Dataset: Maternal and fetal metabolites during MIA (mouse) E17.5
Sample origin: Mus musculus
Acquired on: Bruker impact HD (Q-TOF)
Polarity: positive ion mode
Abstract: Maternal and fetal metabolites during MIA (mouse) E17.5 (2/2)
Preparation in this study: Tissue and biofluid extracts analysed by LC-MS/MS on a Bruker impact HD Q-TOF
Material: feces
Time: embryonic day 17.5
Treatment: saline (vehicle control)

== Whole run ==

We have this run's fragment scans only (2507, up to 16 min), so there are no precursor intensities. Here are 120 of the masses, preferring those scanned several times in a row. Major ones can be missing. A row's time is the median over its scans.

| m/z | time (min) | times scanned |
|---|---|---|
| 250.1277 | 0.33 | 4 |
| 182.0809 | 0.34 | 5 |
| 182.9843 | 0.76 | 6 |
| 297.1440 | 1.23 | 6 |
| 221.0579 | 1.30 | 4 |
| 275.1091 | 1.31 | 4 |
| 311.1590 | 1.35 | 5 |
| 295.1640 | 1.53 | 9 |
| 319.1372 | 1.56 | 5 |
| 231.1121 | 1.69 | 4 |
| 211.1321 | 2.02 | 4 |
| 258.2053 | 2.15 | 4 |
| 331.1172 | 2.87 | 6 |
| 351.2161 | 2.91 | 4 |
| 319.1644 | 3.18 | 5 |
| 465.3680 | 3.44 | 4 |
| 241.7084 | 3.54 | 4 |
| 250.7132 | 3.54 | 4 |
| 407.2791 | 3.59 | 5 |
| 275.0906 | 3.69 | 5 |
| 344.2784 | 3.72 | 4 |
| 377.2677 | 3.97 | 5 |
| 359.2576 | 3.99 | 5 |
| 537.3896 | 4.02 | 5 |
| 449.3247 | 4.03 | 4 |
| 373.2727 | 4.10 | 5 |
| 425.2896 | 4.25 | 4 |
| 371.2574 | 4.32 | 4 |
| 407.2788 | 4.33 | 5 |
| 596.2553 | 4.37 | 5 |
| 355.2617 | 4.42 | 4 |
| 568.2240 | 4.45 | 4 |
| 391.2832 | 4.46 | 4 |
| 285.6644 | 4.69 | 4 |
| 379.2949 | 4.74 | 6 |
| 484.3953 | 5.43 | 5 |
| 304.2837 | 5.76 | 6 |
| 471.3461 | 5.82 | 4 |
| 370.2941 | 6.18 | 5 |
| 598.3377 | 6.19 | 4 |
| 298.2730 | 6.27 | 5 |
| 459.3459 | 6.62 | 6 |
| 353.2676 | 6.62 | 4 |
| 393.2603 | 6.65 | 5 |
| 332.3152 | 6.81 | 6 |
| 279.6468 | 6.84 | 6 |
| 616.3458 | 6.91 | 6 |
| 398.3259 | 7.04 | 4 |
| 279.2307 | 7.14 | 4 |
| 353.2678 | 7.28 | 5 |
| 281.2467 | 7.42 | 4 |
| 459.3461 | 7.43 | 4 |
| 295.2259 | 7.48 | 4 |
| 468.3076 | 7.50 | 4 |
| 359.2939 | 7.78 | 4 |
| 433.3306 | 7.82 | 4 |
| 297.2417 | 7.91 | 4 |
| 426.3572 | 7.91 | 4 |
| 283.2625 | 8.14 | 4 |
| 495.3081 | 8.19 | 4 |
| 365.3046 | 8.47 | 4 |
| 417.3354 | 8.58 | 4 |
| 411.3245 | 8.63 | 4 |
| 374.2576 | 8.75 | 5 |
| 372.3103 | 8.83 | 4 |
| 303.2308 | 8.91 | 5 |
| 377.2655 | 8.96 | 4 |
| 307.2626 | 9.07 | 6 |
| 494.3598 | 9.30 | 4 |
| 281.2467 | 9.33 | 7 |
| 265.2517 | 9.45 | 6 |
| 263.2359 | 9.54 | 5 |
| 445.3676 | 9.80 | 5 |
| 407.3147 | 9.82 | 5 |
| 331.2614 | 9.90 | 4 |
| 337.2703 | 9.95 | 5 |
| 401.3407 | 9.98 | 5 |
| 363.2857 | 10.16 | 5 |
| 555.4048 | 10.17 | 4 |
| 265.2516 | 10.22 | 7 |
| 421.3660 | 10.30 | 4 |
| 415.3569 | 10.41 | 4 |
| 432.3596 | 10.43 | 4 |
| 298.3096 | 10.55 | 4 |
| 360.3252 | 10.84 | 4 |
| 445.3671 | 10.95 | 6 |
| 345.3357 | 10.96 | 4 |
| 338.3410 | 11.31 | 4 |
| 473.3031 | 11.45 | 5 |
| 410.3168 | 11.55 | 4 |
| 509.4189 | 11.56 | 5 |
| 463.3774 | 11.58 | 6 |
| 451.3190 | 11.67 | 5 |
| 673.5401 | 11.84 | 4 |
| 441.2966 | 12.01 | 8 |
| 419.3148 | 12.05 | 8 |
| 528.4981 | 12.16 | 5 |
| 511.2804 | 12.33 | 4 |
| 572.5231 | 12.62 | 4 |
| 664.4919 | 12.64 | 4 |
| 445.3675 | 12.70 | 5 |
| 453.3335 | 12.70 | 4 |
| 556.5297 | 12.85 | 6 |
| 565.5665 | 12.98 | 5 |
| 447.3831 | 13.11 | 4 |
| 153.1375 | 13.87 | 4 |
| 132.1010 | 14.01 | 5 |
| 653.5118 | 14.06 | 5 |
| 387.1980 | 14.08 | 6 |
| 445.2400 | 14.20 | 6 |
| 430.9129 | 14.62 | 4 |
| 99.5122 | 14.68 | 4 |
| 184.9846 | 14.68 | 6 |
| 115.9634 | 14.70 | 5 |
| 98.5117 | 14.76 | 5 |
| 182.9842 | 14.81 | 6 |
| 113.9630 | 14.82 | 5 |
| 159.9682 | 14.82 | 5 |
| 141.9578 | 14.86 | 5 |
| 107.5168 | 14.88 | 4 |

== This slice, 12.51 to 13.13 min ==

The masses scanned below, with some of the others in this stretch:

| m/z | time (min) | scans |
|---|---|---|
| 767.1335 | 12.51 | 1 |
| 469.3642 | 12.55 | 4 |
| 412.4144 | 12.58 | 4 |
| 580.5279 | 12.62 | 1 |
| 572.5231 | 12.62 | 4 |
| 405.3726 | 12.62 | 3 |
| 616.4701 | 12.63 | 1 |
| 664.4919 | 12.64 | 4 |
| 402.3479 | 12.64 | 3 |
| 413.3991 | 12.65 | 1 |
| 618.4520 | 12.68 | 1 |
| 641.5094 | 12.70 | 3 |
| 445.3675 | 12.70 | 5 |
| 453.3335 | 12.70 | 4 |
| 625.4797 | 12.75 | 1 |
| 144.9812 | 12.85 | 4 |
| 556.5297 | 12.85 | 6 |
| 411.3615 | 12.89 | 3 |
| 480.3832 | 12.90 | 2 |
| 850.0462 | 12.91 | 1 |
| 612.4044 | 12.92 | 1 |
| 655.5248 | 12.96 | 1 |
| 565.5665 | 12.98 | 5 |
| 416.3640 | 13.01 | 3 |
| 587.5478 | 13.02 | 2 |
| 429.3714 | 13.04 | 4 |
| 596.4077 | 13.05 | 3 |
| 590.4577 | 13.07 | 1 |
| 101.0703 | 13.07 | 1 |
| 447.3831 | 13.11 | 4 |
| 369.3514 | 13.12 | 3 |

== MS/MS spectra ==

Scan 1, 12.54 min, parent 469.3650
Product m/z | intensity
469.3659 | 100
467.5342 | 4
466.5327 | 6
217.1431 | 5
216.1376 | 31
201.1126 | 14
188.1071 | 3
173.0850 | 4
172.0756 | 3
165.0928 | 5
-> Best ion formula, uncertain: C29H50NaO3+. Another ion of the same compound would help confirm this.

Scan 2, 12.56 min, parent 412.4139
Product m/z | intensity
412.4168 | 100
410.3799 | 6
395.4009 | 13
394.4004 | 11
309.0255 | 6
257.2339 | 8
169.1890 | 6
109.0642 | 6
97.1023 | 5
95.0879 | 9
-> No formula scored well. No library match.

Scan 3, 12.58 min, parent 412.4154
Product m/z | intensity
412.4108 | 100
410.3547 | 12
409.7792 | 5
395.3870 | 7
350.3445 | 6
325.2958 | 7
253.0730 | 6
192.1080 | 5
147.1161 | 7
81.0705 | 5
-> Precursor loses NH3 to 395.3870. By mass alone: 147.1161 C11H15+. No formula scored well. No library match.

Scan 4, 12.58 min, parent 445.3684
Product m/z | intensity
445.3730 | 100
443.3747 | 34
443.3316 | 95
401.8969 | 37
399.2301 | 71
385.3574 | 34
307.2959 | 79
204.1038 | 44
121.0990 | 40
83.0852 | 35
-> Best ion formula, uncertain: C29H49O3+. A better scan would help confirm this.

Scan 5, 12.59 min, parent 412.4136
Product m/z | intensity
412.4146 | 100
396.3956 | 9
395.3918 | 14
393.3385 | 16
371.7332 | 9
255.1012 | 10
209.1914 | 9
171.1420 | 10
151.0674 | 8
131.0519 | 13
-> Best ion formula, uncertain: C26H54NO2+.

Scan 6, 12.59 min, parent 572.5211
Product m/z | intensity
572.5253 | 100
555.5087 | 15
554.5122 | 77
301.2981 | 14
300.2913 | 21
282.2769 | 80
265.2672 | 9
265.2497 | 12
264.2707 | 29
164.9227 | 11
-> Composition C34H70NO5+; not identified further. A better scan would help confirm this. Confidence 0.95.
Fragment ions: m/z 572.5253 C34H70NO5+ (precursor); m/z 554.5122 C34H68NO4+ loss of H2O; m/z 282.2769 C18H36NO+

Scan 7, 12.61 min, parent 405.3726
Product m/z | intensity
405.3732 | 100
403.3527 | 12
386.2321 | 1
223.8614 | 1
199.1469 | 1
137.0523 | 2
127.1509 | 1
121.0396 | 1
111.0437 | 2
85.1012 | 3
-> Best ion formula, uncertain: C27H49O2+. A better scan would help confirm this.

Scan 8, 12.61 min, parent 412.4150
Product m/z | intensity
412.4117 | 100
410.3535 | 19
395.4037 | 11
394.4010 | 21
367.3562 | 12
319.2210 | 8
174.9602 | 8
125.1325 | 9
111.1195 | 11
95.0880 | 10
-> Best ion formula, uncertain: C26H54NO2+.

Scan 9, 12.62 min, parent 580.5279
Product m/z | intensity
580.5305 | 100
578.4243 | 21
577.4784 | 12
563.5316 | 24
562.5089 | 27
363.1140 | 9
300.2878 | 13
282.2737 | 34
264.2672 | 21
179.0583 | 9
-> Best ion formula, uncertain: C36H70NO4+.

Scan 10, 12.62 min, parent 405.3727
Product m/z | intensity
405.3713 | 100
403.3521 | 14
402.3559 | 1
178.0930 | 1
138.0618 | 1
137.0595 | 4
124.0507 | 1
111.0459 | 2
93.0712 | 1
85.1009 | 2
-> Best ion formula, uncertain: C27H49O2+. A better scan would help confirm this.

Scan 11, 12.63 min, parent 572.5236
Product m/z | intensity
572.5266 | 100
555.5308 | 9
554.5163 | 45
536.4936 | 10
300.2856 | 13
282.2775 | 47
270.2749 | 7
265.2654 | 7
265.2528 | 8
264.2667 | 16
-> No formula scored well. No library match.

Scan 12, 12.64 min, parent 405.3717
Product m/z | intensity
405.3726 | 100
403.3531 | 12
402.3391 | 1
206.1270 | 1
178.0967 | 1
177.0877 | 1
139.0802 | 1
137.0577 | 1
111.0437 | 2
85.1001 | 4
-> Best ion formula, uncertain: C27H49O2+. A better scan would help confirm this.

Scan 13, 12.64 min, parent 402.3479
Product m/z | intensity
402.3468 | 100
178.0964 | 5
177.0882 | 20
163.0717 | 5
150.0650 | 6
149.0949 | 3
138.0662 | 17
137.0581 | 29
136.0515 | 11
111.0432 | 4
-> Ranked ion formulas (unconfirmed): C25H44N3O+ 0.10. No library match.

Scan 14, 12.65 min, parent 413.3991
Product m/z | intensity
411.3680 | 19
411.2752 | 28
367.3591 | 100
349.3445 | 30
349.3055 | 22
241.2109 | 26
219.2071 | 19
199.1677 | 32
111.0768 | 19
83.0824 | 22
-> No formula scored well. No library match.

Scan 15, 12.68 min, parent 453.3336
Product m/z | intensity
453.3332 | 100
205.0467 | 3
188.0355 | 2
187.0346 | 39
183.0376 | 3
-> Best ion formula, uncertain: C28H46NaO3+. Another ion of the same compound would help confirm this.

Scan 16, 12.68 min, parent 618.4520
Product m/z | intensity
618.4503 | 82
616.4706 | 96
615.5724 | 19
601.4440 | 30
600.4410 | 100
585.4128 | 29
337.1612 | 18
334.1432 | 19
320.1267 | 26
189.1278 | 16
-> Best ion formula, uncertain: C40H60NO4+.

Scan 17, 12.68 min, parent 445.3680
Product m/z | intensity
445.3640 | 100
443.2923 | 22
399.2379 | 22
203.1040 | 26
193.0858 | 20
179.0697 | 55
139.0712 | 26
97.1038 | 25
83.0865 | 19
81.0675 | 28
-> Best ion formula, uncertain: C29H49O3+.

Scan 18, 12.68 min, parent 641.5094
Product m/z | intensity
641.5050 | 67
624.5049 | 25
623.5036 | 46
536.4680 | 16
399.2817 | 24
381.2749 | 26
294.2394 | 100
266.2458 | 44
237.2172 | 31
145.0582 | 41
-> Best ion formula, uncertain: C36H69N2O7+. The call may need more than this one scan.

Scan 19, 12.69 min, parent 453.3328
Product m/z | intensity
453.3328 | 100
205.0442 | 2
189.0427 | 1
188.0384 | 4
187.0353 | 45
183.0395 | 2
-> Best ion formula, uncertain: C28H46NaO3+. Confidence 0.58.
Chance of each structure for C28H46O3 [M+Na]+: Cc1c(O)cc2c(c1C=O)OC(C)(CCCC(C)CCCC(C)CCCC(C)C)CC2 11%; Cc1cc(O)c(C=O)c2c1OC(C)(CCCC(C)CCCC(C)CCCC(C)C)CC2 10%; CC(=O)c1c(O)ccc2c1OC(C)(CCCC(C)CCCC(C)CCCC(C)C)CC2 6%; CC(=O)c1cc2c(cc1O)OC(C)(CCCC(C)CCCC(C)CCCC(C)C)CC2 4%; other 69%
Fragment ions: m/z 453.3328 C28H46NaO3+ (precursor); m/z 187.0353 C9H8NaO3+

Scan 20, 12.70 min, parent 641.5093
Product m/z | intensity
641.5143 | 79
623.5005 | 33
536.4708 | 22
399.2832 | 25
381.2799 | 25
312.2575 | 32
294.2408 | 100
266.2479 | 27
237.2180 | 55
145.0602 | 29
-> By mass alone: 145.0602 C5H9N2O3+. No formula scored well. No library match.

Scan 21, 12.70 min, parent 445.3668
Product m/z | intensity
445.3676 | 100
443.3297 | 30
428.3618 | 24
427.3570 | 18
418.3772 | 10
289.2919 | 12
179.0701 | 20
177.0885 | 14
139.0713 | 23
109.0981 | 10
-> Best ion formula, uncertain: C29H49O3+.

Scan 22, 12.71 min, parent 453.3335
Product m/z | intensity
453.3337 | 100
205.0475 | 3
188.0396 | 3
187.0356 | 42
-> Best ion formula, uncertain: C28H46NaO3+. Confidence 0.58.
Chance of each structure for C28H46O3 [M+Na]+: Cc1c(O)cc2c(c1C=O)OC(C)(CCCC(C)CCCC(C)CCCC(C)C)CC2 11%; Cc1cc(O)c(C=O)c2c1OC(C)(CCCC(C)CCCC(C)CCCC(C)C)CC2 10%; CC(=O)c1c(O)ccc2c1OC(C)(CCCC(C)CCCC(C)CCCC(C)C)CC2 6%; CC(=O)c1cc2c(cc1O)OC(C)(CCCC(C)CCCC(C)CCCC(C)C)CC2 4%; other 69%
Fragment ions: m/z 453.3337 C28H46NaO3+ (precursor); m/z 187.0356 C9H8NaO3+

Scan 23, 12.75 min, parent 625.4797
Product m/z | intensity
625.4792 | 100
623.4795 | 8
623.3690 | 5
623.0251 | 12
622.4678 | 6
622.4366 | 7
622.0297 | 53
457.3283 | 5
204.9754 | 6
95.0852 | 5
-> Best ion formula, uncertain: C38H66NaO5+. Another ion of the same compound would help confirm this.

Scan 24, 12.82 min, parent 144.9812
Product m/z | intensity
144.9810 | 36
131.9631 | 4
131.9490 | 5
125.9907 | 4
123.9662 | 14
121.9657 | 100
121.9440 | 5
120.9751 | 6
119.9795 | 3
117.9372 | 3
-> Reads as inorganic or metal-containing ion. Confidence 0.80.

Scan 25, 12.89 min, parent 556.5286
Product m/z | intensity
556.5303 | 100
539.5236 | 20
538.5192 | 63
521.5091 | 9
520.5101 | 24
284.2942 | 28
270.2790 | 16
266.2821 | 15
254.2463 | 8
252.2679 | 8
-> Likely the lipid Cer 34:0;O3 (C34H69NO4, [M+H]+). Confidence 0.84.
Fragment ions: m/z 556.5303 C34H70NO4+ (precursor); m/z 538.5192 C34H68NO3+ loss of H2O; m/z 284.2942 C18H38NO+; m/z 270.2790 C17H36NO+; m/z 266.2821 C18H36N+; m/z 254.2463 C16H32NO+; m/z 252.2679 C17H34N+

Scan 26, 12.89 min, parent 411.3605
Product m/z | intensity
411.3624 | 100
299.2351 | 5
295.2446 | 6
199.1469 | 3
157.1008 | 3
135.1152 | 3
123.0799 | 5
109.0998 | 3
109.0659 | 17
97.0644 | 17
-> Best ion formula, uncertain: C29H47O+.

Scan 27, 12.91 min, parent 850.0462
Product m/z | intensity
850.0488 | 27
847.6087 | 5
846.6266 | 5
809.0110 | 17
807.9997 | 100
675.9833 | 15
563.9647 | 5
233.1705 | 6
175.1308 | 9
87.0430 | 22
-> Precursor loses C3H6 to 807.9997. By mass alone: 87.0430 C4H7O2+. No formula scored well. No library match.

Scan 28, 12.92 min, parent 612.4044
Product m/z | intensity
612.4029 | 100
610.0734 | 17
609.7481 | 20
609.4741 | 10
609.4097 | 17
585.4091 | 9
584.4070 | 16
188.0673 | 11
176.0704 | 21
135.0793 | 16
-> Precursor loses CO to 584.4070. No formula scored well. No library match.

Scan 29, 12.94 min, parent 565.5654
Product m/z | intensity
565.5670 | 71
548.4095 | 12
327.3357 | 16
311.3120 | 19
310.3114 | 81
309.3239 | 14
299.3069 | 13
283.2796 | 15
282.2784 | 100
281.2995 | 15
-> Composition C36H73N2O2+; not identified further. A better scan would help confirm this.

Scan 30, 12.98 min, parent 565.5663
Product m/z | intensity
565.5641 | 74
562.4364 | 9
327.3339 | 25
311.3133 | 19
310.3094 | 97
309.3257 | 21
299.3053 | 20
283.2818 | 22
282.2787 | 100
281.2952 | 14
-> [M+H]+ of C36H72N2O2; probably N-[2-(hexadecanoylamino)ethyl]octadecanamide, CCCCCCCCCCCCCCCCCC(=O)NCCNC(=O)CCCCCCCCCCCCCCC or a near isomer. Confidence 0.74. Class: Fatty Acyls. A better scan would help confirm this.
Fragment ions: m/z 565.5641 C36H73N2O2+ (precursor); m/z 310.3094 C20H40NO+; m/z 309.3257 C20H41N2+; m/z 299.3053 C18H39N2O+; m/z 282.2787 C18H36NO+; m/z 281.2952 C18H37N2+

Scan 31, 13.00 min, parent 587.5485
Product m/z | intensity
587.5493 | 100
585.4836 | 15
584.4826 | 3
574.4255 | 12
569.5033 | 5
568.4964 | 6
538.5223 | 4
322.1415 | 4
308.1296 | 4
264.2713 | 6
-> Elutes with scan 30, and the two masses fit one molecule, C36H72N2O2, as [M+H]+ there and [M+Na]+ here. That would make the ion C36H72N2NaO2+.

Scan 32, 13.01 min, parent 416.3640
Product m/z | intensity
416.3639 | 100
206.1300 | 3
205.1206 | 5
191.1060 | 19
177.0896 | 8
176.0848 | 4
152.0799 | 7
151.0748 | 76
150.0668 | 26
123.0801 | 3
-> Ranked ion formulas (unconfirmed): C24H51NO2P+ 0.10. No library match.

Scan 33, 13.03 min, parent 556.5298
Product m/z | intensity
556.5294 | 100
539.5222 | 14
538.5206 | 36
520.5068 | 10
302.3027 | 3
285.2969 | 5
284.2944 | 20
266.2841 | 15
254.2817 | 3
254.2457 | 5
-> Composition C34H70NO4+; not identified further. A better scan would help confirm this.

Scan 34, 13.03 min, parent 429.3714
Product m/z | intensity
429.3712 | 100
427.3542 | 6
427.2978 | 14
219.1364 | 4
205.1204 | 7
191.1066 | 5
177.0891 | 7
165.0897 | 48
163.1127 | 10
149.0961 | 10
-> Composition C29H49O2+; not identified further. A better scan would help confirm this. Confidence 0.97.
Fragment ions: m/z 429.3712 C29H49O2+ (precursor); m/z 219.1364 C14H19O2+; m/z 191.1066 C12H15O2+; m/z 165.0897 C10H13O2+; m/z 149.0961 C10H13O+

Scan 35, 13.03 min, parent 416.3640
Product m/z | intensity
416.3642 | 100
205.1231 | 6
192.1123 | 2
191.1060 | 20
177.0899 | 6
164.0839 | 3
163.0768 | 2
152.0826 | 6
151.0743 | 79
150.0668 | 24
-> Ranked ion formulas (unconfirmed): C24H51NO2P+ 0.14. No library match.

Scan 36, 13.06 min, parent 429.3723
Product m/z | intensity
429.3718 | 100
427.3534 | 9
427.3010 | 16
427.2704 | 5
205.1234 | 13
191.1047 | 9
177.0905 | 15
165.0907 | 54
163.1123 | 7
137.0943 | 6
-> Composition C29H49O2+; not identified further. A better scan would help confirm this. Confidence 0.97.
Fragment ions: m/z 429.3718 C29H49O2+ (precursor); m/z 177.0905 C11H13O2+; m/z 165.0907 C10H13O2+

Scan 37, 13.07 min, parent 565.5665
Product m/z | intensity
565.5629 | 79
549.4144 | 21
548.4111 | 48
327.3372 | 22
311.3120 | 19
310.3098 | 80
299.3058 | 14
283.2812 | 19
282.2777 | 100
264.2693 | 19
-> Ion C36H73N2O2+, likely [M+H]+ of C36H72N2O2; structure open. Confidence 0.81.
Chance of each structure for C36H72N2O2 [M+H]+: N-[2-(hexadecanoylamino)ethyl]octadecanamide, CCCCCCCCCCCCCCCCCC(=O)NCCNC(=O)CCCCCCCCCCCCCCC 20%; N-[4-(hexadecanoylamino)butyl]hexadecanamide, CCCCCCCCCCCCCCCC(=O)NCCCCNC(=O)CCCCCCCCCCCCCCC 11%; other 69%
Fragment ions: m/z 327.3372 C20H43N2O+; m/z 310.3098 C20H40NO+; m/z 299.3058 C18H39N2O+; m/z 282.2777 C18H36NO+

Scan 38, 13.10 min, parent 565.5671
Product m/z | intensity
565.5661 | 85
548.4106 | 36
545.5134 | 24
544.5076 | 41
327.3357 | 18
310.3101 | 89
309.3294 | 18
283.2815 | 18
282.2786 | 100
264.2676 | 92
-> Best ion formula, uncertain: C36H73N2O2+. A better scan would help confirm this. Confidence 0.72.
Chance of each structure for C36H72N2O2 [M+H]+: N-[2-(hexadecanoylamino)ethyl]octadecanamide, CCCCCCCCCCCCCCCCCC(=O)NCCNC(=O)CCCCCCCCCCCCCCC 24%; N-[4-(hexadecanoylamino)butyl]hexadecanamide, CCCCCCCCCCCCCCCC(=O)NCCCCNC(=O)CCCCCCCCCCCCCCC 12%; other 64%
Fragment ions: m/z 565.5661 C36H73N2O2+ (precursor); m/z 327.3357 C20H43N2O+; m/z 310.3101 C20H40NO+; m/z 282.2786 C18H36NO+; m/z 264.2676 C18H34N+

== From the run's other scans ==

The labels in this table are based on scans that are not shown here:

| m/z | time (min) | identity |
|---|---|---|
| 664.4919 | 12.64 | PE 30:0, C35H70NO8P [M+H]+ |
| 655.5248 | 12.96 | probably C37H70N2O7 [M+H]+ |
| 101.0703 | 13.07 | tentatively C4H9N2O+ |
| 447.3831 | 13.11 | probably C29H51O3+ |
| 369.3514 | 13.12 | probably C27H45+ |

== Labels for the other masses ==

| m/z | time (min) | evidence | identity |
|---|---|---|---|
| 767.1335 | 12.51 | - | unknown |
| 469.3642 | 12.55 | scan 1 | tentatively C29H50NaO3+ |
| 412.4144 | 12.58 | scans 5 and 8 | tentatively C26H54NO2+ |
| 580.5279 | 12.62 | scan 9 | tentatively C36H70NO4+ |
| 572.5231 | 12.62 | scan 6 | probably C34H70NO5+ |
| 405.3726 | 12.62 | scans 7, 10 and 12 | tentatively C27H49O2+ |
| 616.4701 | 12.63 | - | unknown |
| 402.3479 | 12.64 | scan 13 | unknown |
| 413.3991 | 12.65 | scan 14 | unknown |
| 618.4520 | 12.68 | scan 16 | tentatively C40H60NO4+ |
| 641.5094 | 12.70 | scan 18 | tentatively C36H69N2O7+ |
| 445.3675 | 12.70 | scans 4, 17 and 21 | tentatively C29H49O3+ |
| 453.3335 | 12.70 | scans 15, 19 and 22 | tentatively C28H46NaO3+ |
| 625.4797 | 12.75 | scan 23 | tentatively C38H66NaO5+ |
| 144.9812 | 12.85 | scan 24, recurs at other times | probably an inorganic or metal-containing ion (perhaps background, or a peak's tail) |
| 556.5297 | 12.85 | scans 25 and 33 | likely Cer 34:0;O3, C34H69NO4 [M+H]+ |
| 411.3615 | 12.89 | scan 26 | tentatively C29H47O+ |
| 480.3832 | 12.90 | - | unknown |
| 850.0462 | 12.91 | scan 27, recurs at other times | unknown (perhaps background, or a peak's tail) |
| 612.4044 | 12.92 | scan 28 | unknown |
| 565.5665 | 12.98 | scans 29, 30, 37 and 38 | likely N-[2-(hexadecanoylamino)ethyl]octadecanamide or an isomer, C36H72N2O2 [M+H]+, usually a lab contaminant |
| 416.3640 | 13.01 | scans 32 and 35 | unknown |
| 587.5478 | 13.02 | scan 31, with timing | probably [M+Na]+ of the molecule that gives 565.5665 (likely N-[2-(hexadecanoylamino)ethyl]octadecanamide or an isomer), usually a lab contaminant |
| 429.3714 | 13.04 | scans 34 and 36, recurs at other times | probably C29H49O2+ (perhaps background, or a peak's tail) |
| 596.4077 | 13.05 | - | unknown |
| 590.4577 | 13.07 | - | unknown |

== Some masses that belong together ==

- At 12.98 min, 2 masses probably come from one molecule, likely N-[2-(hexadecanoylamino)ethyl]octadecanamide or an isomer (C36H72N2O2), usually a lab contaminant: 565.5665 [M+H]+ and 587.5478 [M+Na]+.